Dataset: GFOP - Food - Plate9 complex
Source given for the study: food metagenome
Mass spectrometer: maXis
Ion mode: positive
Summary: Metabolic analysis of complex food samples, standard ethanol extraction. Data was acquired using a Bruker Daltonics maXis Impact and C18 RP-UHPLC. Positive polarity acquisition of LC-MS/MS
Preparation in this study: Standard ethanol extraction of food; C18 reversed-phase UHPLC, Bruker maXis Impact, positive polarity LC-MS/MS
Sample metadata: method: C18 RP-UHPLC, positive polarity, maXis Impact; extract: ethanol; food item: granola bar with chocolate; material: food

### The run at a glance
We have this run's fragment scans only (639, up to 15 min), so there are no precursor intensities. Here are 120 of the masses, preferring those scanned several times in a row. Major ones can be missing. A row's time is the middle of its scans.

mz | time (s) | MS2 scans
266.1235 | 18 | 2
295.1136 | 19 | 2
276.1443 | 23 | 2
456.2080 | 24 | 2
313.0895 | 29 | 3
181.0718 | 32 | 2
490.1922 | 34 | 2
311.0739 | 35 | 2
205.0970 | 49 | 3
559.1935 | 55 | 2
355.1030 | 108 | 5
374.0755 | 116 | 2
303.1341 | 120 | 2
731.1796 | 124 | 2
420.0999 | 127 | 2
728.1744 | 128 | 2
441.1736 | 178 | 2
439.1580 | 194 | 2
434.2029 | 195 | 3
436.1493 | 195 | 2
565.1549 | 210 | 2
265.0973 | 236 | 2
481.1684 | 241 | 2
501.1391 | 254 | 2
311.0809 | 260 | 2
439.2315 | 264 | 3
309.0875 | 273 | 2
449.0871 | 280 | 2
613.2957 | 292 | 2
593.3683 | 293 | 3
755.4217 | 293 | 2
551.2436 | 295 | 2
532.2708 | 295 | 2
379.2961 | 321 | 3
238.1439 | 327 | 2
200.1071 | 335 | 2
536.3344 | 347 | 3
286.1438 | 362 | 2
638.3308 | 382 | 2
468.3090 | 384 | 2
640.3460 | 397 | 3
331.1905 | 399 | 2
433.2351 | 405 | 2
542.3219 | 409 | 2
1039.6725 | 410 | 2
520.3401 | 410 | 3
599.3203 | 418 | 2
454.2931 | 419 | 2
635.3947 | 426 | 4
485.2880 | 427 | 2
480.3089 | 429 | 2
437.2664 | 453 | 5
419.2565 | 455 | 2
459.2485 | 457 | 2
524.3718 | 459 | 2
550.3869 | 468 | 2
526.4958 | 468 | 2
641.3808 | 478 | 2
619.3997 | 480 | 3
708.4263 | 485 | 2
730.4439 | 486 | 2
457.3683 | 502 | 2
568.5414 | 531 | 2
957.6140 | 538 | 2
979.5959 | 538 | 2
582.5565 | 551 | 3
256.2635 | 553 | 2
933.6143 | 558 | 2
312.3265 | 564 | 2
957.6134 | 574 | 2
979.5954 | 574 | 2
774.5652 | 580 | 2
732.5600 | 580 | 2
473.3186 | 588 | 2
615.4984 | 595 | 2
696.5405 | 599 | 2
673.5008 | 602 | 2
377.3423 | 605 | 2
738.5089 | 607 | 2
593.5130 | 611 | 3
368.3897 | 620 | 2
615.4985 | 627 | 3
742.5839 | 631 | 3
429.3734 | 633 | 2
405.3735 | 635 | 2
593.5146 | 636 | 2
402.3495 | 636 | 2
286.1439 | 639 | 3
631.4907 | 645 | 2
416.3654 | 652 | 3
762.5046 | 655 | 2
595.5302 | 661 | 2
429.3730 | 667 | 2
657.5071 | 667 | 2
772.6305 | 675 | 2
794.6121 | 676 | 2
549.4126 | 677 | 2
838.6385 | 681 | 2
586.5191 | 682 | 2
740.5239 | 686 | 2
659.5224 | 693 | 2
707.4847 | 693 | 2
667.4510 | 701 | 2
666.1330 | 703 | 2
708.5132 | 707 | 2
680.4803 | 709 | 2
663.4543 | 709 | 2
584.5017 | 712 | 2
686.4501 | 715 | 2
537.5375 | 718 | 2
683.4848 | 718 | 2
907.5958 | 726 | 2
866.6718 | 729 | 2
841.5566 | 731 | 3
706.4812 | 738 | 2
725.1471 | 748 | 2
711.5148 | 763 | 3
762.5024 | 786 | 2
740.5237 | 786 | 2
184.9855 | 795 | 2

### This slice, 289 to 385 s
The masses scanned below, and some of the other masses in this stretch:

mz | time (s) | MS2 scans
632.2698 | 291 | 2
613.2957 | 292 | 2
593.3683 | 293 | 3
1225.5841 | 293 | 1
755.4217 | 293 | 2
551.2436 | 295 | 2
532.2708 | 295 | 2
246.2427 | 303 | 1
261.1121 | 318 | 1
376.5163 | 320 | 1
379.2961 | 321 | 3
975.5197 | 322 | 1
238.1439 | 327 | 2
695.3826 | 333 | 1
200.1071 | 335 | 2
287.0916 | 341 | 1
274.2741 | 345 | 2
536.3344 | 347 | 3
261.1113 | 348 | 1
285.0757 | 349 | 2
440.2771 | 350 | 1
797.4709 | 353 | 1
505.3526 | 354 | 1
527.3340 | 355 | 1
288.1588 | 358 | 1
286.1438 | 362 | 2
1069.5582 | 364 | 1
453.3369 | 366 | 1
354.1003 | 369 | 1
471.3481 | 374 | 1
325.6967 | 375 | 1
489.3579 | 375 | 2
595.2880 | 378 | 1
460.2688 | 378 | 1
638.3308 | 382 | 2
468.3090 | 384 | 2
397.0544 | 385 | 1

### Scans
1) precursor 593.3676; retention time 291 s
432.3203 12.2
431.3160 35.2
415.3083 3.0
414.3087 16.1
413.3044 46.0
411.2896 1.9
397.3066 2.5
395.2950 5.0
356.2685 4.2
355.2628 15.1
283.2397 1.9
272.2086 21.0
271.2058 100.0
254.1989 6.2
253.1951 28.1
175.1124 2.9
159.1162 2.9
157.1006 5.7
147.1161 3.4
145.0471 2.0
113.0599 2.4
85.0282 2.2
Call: Tentatively CC1C2C(CC3C4CC=C5CC(O)CCC5(C)C4CCC32C)OC12CCC(C)(COC1OC(CO)C(O)C(O)C1O)O2 or a related isomer (C33H52O9, [M+H]+). Estimated probability 0.50.
Fragment ions:
  157.1006 C12H13+
  253.1951 C19H25+
  271.2058 C19H27O+
  355.2628 C24H35O2+
  395.2950 C27H39O2+
  413.3044 C27H41O3+
  431.3160 C27H43O4+

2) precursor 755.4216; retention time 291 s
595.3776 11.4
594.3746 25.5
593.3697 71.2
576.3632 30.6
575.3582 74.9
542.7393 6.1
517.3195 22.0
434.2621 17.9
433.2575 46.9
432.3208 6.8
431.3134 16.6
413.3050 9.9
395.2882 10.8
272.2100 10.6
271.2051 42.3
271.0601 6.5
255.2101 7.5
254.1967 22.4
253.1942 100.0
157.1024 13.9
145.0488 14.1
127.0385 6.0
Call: Tentatively CC1C2C(CC3C4CC=C5CC(OC6OC(CO)C(O)C(O)C6O)CCC5(C)C4CCC32C)OC12CCC(C)(COC1OC(CO)C(O)C(O)C1O)O2 or a related isomer (C39H62O14, [M+H]+). Estimated probability 0.51.
Fragment ions:
  127.0385 C6H7O3+
  145.0488 C6H9O4+
  253.1942 C19H25+
  255.2101 C19H27+
  271.0601 C15H11O5+
  271.2051 C19H27O+
  413.3050 C27H41O3+
  431.3134 C27H43O4+
  433.2575 C25H37O6+
  517.3195 C23H49O12+
  575.3582 C33H51O8+
  593.3697 C33H53O9+
Ranked candidates for C39H62O14 [M+H]+:
  CC1C2C(CC3C4CC=C5CC(OC6OC(CO)C(O)C(O)C6O)CCC5(C)C4CCC32C)OC12CCC(C)(COC1OC(CO)C(O)C(O)C1O)O2 0.24
  C=C(CCC1(O)OC2CC3C4CC=C5CC(OC6OC(CO)C(O)C(O)C6O)CCC5(C)C4CCC3(C)C2C1C)COC1OC(CO)C(O)C(O)C1O (in silico) 0.09
  other 0.67

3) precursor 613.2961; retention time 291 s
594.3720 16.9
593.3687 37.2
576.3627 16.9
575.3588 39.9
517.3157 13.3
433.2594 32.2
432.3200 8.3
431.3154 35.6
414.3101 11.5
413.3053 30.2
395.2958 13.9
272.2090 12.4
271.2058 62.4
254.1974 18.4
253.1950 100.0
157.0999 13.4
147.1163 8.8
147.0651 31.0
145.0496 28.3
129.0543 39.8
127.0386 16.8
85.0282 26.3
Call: Small ions: 147.1163 C11H15+, 129.0543 C6H9O3+, 127.0386 C6H7O3+, 85.0282 C4H5O2+.

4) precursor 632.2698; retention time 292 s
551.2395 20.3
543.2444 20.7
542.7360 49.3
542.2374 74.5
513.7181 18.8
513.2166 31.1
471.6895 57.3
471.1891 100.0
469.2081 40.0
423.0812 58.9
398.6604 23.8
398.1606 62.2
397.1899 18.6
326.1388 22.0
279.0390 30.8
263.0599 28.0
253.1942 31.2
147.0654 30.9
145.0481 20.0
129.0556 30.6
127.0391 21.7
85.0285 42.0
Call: Small ions: 127.0391 C6H7O3+, 85.0285 C4H5O2+.

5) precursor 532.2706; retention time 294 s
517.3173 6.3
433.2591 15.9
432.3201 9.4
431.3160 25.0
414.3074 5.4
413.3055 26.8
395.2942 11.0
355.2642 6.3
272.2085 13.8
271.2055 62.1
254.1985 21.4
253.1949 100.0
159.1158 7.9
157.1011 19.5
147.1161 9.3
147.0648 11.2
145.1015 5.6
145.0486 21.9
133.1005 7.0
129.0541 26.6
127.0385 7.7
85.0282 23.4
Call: Small ions: 159.1158 C12H15+, 157.1011 C12H13+, 147.1161 C11H15+, 145.1015 C11H13+, 133.1005 C10H13+, 129.0541 C6H9O3+, 85.0282 C4H5O2+.

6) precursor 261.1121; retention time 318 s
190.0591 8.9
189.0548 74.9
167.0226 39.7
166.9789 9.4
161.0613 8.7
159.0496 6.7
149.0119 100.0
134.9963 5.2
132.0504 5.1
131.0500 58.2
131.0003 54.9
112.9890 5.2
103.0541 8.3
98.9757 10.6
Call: Composition C15H17O4+; not identified further. This scan alone may not settle the call. Much of the strong signal is not assigned to this ion.

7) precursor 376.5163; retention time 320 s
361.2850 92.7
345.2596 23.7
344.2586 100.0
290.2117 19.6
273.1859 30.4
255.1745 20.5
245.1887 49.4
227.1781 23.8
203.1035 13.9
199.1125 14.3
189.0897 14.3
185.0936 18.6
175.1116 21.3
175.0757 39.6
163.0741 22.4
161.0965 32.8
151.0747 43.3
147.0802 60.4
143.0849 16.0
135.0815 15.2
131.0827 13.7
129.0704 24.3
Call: Small ions: 143.0849 C11H11+.

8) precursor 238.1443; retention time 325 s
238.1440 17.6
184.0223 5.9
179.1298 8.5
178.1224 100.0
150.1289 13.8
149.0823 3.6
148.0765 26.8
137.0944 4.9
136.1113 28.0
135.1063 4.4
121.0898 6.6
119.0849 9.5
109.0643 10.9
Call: Ion C13H20NO3+, likely [M+H]+ of C13H19NO3; structure open. Estimated probability 0.89.
Fragment ions:
  109.0643 C7H9O+
  119.0849 C9H11+
  136.1113 C9H14N+
  178.1224 C11H16NO+
  238.1440 C13H20NO3+ (precursor)

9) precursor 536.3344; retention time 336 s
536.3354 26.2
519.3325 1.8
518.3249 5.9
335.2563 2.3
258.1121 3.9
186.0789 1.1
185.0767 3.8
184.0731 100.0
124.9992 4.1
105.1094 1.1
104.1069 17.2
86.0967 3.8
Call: A weak lead: LPC 18:2;O, C26H50NO8P, [M+H]+. Estimated probability 0.93.
Fragment ions:
  104.1069 C5H14NO+
  124.9992 C2H6O4P+
  184.0731 C5H15NO4P+
  518.3249 C26H49NO7P+
  536.3354 C26H51NO8P+ (precursor)

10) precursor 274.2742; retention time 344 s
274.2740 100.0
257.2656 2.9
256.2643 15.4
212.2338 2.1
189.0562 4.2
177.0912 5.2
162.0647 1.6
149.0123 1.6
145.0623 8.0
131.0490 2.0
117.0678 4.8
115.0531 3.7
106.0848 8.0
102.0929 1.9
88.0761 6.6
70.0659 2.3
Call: Composition C16H36NO2+; not identified further.

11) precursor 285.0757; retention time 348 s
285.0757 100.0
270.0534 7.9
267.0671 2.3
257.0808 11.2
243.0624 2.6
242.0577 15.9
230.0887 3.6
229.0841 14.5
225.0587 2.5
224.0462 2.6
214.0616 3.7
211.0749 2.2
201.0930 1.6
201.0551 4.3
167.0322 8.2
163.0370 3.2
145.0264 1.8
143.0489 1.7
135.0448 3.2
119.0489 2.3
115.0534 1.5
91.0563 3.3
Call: Precursor loses CO to 257.0808, C2H2O3 to 211.0749. Small ions: 115.0534 C9H7+.

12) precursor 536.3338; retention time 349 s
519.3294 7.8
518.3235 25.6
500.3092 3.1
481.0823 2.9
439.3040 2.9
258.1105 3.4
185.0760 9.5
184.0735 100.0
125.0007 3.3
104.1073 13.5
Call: Ion C26H51NO8P+, likely [M+H]+ of C26H50NO8P; structure open. Estimated probability 0.80.
Fragment ions:
  104.1073 C5H14NO+
  184.0735 C5H15NO4P+
  518.3235 C26H49NO7P+

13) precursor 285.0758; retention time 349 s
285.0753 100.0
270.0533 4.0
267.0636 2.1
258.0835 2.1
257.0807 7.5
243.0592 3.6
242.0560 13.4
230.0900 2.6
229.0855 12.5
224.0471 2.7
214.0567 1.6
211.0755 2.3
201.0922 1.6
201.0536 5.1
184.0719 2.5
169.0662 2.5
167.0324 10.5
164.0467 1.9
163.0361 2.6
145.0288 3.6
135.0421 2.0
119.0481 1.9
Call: [M+H]+ of C16H12O5; best candidate, uncertain: Prunetin, COc1cc(O)c2c(=O)c(-c3ccc(O)cc3)coc2c1. Estimated probability 0.53.
Fragment ions:
  119.0481 C8H7O+
  145.0288 C9H5O2+
  164.0467 C9H8O3+•
  201.0536 C12H9O3+
  211.0755 C14H11O2+
  224.0471 C14H8O3+•
  229.0855 C14H13O3+
  242.0560 C14H10O4+•
  257.0807 C15H13O4+
  267.0636 C16H11O4+
  285.0753 C16H13O5+ (precursor)
Ranked candidates for C16H12O5 [M+H]+:
  Prunetin, COc1cc(O)c2c(=O)c(-c3ccc(O)cc3)coc2c1 0.53
  4,5-dihydroxy-7-methoxy-3-phenylchromen-2-one, COc1cc(O)c2c(O)c(-c3ccccc3)c(=O)oc2c1 0.03
  other 0.44

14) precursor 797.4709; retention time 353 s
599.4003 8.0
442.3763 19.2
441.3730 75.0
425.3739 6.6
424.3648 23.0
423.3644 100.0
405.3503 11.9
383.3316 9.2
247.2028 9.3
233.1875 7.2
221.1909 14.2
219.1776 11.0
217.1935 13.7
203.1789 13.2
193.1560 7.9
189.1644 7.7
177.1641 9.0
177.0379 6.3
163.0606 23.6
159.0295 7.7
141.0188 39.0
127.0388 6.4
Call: Small ions: 127.0388 C6H7O3+.

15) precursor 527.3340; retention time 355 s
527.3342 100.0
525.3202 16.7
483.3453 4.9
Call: Composition C30H48NaO6+; not identified further. This ion alone may not settle the call.

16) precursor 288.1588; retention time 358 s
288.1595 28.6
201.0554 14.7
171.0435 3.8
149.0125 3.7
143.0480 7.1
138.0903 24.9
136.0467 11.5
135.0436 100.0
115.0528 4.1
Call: [M+H]+ of C17H21NO3, probably Piperanine, O=C(C=CCCc1ccc2c(c1)OCO2)N1CCCCC1. Estimated probability 0.82. Likely class: Benzodioxoles.
Fragment ions:
  135.0436 C8H7O2+ methylenedioxybenzyl or methoxybenzoyl
  138.0903 C8H12NO+ (*C=CC(=O)N1CCCCC1)
  143.0480 C10H7O+
  288.1595 C17H22NO3+ (precursor)
Ranked candidates for C17H21NO3 [M+H]+:
  Piperanine, O=C(C=CCCc1ccc2c(c1)OCO2)N1CCCCC1 0.82
  other 0.18

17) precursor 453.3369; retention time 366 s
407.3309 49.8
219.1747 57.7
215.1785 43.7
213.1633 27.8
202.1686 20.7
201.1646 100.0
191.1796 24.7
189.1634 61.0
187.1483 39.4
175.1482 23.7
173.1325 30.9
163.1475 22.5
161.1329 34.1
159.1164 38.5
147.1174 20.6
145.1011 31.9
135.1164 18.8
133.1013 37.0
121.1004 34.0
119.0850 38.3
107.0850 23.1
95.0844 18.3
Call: Composition C30H45O3+; not identified further. Estimated probability 1.00.
Fragment ions:
  95.0844 C7H11+
  107.0850 C8H11+
  119.0850 C9H11+
  121.1004 C9H13+
  133.1013 C10H13+
  135.1164 C10H15+
  145.1011 C11H13+
  147.1174 C11H15+
  159.1164 C12H15+
  161.1329 C12H17+
  163.1475 C12H19+
  173.1325 C13H17+
  175.1482 C13H19+
  187.1483 C14H19+
  189.1634 C14H21+
  191.1796 C14H23+
  213.1633 C16H21+
  215.1785 C16H23+
  219.1747 C15H23O+
  407.3309 C29H43O+

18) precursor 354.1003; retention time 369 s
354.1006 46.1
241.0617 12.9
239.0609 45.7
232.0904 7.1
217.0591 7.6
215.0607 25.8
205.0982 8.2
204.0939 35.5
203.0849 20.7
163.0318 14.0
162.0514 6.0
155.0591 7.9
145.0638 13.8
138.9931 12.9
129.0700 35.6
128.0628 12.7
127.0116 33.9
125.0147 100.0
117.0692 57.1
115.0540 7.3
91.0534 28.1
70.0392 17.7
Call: [M+H]+ of C19H16ClN3O2; best candidate, uncertain: O=C1OC(c2ccc(Cl)cc2)CC1(Cn1cncn1)c1ccccc1. Estimated probability 0.51.
Fragment ions:
  91.0534 C7H7+
  115.0540 C9H7+
  117.0692 C9H9+
  125.0147 C7H6Cl+
  129.0700 C10H9+
  138.9931 C5H2ClN3+•
  145.0638 C10H9O+
  155.0591 C10H7N2+
  203.0849 C16H11+
  204.0939 C16H12+•
  241.0617 C10H12ClN3O2+•
  354.1006 C19H17ClN3O2+ (precursor)
Ranked candidates for C19H16ClN3O2 [M+H]+:
  O=C1OC(c2ccc(Cl)cc2)CC1(Cn1cncn1)c1ccccc1 0.51
  other 0.49

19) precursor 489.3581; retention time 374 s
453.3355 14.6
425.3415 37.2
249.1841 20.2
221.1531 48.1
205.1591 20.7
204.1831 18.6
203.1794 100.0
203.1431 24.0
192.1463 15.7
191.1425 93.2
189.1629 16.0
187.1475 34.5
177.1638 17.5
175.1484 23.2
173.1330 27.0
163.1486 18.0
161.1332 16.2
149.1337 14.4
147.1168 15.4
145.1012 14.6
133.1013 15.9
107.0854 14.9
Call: Tentatively bayogenin, CC1(C)CCC2(C(=O)O)CCC3(C)C(=CCC4C5(C)CC(O)C(O)C(C)(CO)C5CCC43C)C2C1 or a related isomer (C30H48O5, [M+H]+). Estimated probability 0.60.
Fragment ions:
  107.0854 C8H11+
  133.1013 C10H13+
  145.1012 C11H13+
  147.1168 C11H15+
  163.1486 C12H19+
  173.1330 C13H17+
  175.1484 C13H19+
  177.1638 C13H21+
  187.1475 C14H19+
  189.1629 C14H21+
  191.1425 C13H19O+
  203.1431 C14H19O+
  203.1794 C15H23+
  205.1591 C14H21O+
  221.1531 C14H21O2+
  249.1841 C16H25O2+
  425.3415 C29H45O2+
  453.3355 C30H45O3+
Ranked candidates for C30H48O5 [M+H]+:
  bayogenin, CC1(C)CCC2(C(=O)O)CCC3(C)C(=CCC4C5(C)CC(O)C(O)C(C)(CO)C5CCC43C)C2C1 0.34
  Asiatic Acid, CC1CCC2(C(=O)O)CCC3(C)C(=CCC4C5(C)CC(O)C(O)C(C)(CO)C5CCC43C)C2C1C 0.21
  CC1CCC2(C(=O)O)CCC3(C)C(=CCC4C5(CO)CC(O)C(O)C(C)(C)C5CCC43C)C2C1C 0.03
  other 0.42

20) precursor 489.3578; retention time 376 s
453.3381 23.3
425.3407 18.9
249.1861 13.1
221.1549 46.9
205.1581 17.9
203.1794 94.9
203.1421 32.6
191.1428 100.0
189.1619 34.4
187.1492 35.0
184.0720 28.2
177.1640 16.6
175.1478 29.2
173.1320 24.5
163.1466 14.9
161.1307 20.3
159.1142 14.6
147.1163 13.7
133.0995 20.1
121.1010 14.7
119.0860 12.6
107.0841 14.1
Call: Tentatively bayogenin, CC1(C)CCC2(C(=O)O)CCC3(C)C(=CCC4C5(C)CC(O)C(O)C(C)(CO)C5CCC43C)C2C1 or a related isomer (C30H48O5, [M+H]+). Estimated probability 0.59.
Fragment ions:
  119.0860 C9H11+
  121.1010 C9H13+
  147.1163 C11H15+
  173.1320 C13H17+
  175.1478 C13H19+
  177.1640 C13H21+
  191.1428 C13H19O+
  203.1421 C14H19O+
  203.1794 C15H23+
  205.1581 C14H21O+
  425.3407 C29H45O2+
Ranked candidates for C30H48O5 [M+H]+:
  bayogenin, CC1(C)CCC2(C(=O)O)CCC3(C)C(=CCC4C5(C)CC(O)C(O)C(C)(CO)C5CCC43C)C2C1 0.33
  Asiatic Acid, CC1CCC2(C(=O)O)CCC3(C)C(=CCC4C5(C)CC(O)C(O)C(C)(CO)C5CCC43C)C2C1C 0.21
  CC1CCC2(C(=O)O)CCC3(C)C(=CCC4C5(CO)CC(O)C(O)C(C)(C)C5CCC43C)C2C1C 0.03
  other 0.43

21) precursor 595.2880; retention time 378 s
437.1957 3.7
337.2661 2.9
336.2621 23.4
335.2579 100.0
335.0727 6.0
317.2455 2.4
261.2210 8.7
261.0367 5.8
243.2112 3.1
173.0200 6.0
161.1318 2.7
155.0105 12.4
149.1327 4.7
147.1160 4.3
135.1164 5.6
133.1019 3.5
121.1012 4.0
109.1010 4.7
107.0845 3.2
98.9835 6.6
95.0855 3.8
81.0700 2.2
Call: Likely the lipid LPI 18:3 (C27H47O12P, [M+H]+). Estimated probability 0.78.
Fragment ions:
  98.9835 H4O4P+
  109.1010 C8H13+
  121.1012 C9H13+
  135.1164 C10H15+
  147.1160 C11H15+
  149.1327 C11H17+
  155.0105 C3H8O5P+
  173.0200 C3H10O6P+
  261.0367 C6H14O9P+
  261.2210 C18H29O+
  335.0727 C9H20O11P+
  335.2579 C21H35O3+

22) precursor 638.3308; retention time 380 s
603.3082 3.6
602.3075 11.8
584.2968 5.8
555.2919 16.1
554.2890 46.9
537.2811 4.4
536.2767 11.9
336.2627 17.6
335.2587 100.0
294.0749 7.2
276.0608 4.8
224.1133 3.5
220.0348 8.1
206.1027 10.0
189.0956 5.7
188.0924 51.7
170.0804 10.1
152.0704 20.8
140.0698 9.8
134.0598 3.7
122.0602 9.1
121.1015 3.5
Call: Tentatively Hexosyl LPE 18:3, CCC=CCC=CCC=CCCCCCCCC(=O)OC(CO)COP(=O)(O)OCCNC1OC(CO)C(O)C(O)C1O or a related isomer (C29H52NO12P, [M+H]+). Estimated probability 0.57. Likely class: Glycerophospholipids.
Fragment ions:
  122.0602 C7H8NO+
  140.0698 C7H10NO2+
  152.0704 C8H10NO2+
  170.0804 C8H12NO3+
  206.1027 C8H16NO5+
  294.0749 C17H12NO4+
  335.2587 C21H35O3+
  536.2767 C28H43NO7P+
  554.2890 C28H45NO8P+
  584.2968 C29H47NO9P+
  602.3075 C29H49NO10P+
Ranked candidates for C29H52NO12P [M+H]+:
  Hexosyl LPE 18:3, CCC=CCC=CCC=CCCCCCCCC(=O)OC(CO)COP(=O)(O)OCCNC1OC(CO)C(O)C(O)C1O 0.19
  CCC=CCC=CCC=CCCCCCCCC(=O)OCC(O)COP(=O)(O)OCCNCC1(O)OCC(O)C(O)C1O (in silico) 0.07
  CCC=CCC=CCC=CCCCCCCCC(=O)OC(CO)COP(=O)(O)OCCNCC1(O)OCC(O)C(O)C1O (in silico) 0.04
  other 0.70

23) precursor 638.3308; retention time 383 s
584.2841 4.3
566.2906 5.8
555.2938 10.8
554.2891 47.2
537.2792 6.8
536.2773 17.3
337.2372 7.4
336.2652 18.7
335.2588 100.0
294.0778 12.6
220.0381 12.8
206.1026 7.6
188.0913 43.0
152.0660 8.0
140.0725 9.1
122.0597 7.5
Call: Tentatively Hexosyl LPE 18:3, CCC=CCC=CCC=CCCCCCCCC(=O)OC(CO)COP(=O)(O)OCCNC1OC(CO)C(O)C(O)C1O or a related isomer (C29H52NO12P, [M+H]+). Estimated probability 0.57. Likely class: Glycerophospholipids.
Fragment ions:
  122.0597 C7H8NO+
  188.0913 C8H14NO4+
  206.1026 C8H16NO5+
  335.2588 C21H35O3+
  336.2652 C17H39NO3P+
  337.2372 C20H33O4+
  536.2773 C28H43NO7P+
  554.2891 C28H45NO8P+
  584.2841 C25H47NO12P+
Ranked candidates for C29H52NO12P [M+H]+:
  Hexosyl LPE 18:3, CCC=CCC=CCC=CCCCCCCCC(=O)OC(CO)COP(=O)(O)OCCNC1OC(CO)C(O)C(O)C1O 0.19
  CCC=CCC=CCC=CCCCCCCCC(=O)OCC(O)COP(=O)(O)OCCNCC1(O)OCC(O)C(O)C1O (in silico) 0.07
  CCC=CCC=CCC=CCCCCCCCC(=O)OC(CO)COP(=O)(O)OCCNCC1(O)OCC(O)C(O)C1O (in silico) 0.04
  other 0.70

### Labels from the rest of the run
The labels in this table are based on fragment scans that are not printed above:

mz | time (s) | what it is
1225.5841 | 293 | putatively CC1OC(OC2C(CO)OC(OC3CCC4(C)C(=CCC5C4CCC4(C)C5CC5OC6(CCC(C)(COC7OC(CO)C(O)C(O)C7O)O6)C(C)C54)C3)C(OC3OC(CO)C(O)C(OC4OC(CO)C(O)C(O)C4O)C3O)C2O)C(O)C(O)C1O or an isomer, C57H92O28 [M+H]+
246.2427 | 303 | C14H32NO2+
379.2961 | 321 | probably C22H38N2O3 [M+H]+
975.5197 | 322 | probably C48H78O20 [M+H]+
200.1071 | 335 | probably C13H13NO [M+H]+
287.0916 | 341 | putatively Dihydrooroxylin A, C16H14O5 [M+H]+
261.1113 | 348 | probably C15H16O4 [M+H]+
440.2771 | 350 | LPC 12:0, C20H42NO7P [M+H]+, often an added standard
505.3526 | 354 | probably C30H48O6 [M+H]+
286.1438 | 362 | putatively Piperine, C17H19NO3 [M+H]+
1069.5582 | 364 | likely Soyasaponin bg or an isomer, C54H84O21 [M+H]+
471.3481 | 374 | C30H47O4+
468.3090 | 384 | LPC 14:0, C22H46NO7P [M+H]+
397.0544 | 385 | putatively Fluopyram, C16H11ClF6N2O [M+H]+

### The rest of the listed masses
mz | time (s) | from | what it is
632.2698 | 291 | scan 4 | not assigned
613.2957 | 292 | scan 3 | not assigned
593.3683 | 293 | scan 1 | tentatively CC1C2C(CC3C4CC=C5CC(O)CCC5(C)C4CCC32C)OC12CCC(C)(COC1OC(CO)C(O)C(O)C1O)O2 or an isomer, C33H52O9 [M+H]+
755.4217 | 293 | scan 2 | tentatively CC1C2C(CC3C4CC=C5CC(OC6OC(CO)C(O)C(O)C6O)CCC5(C)C4CCC32C)OC12CCC(C)(COC1OC(CO)C(O)C(O)C1O)O2 or an isomer, C39H62O14 [M+H]+
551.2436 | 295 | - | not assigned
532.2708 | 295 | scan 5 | not assigned
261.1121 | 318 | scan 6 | probably C15H17O4+ (the spectrum may be mixed)
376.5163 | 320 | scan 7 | not assigned
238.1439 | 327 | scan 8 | probably C13H19NO3 [M+H]+
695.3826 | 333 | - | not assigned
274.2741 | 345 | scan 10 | probably C16H36NO2+
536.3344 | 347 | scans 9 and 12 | tentatively LPC 18:2;O, C26H50NO8P [M+H]+
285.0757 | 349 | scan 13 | tentatively Prunetin, C16H12O5 [M+H]+
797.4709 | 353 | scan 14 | not assigned
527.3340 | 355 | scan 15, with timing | probably [M+Na]+ of the molecule that gives 505.3526 (C30H48O6)
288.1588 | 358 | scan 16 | likely Piperanine, C17H21NO3 [M+H]+
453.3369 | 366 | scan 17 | C30H45O3+
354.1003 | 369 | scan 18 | tentatively O=C1OC(c2ccc(Cl)cc2)CC1(Cn1cncn1)c1ccccc1, C19H16ClN3O2 [M+H]+
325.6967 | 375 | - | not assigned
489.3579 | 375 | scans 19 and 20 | tentatively bayogenin or an isomer, C30H48O5 [M+H]+
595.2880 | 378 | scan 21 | likely LPI 18:3, C27H47O12P [M+H]+
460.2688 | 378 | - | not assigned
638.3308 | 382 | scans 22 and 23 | tentatively Hexosyl LPE 18:3 or an isomer, C29H52NO12P [M+H]+

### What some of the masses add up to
- At 354 s, 2 masses probably come from one molecule, C30H48O6: 505.3526 [M+H]+ and 527.3340 [M+Na]+.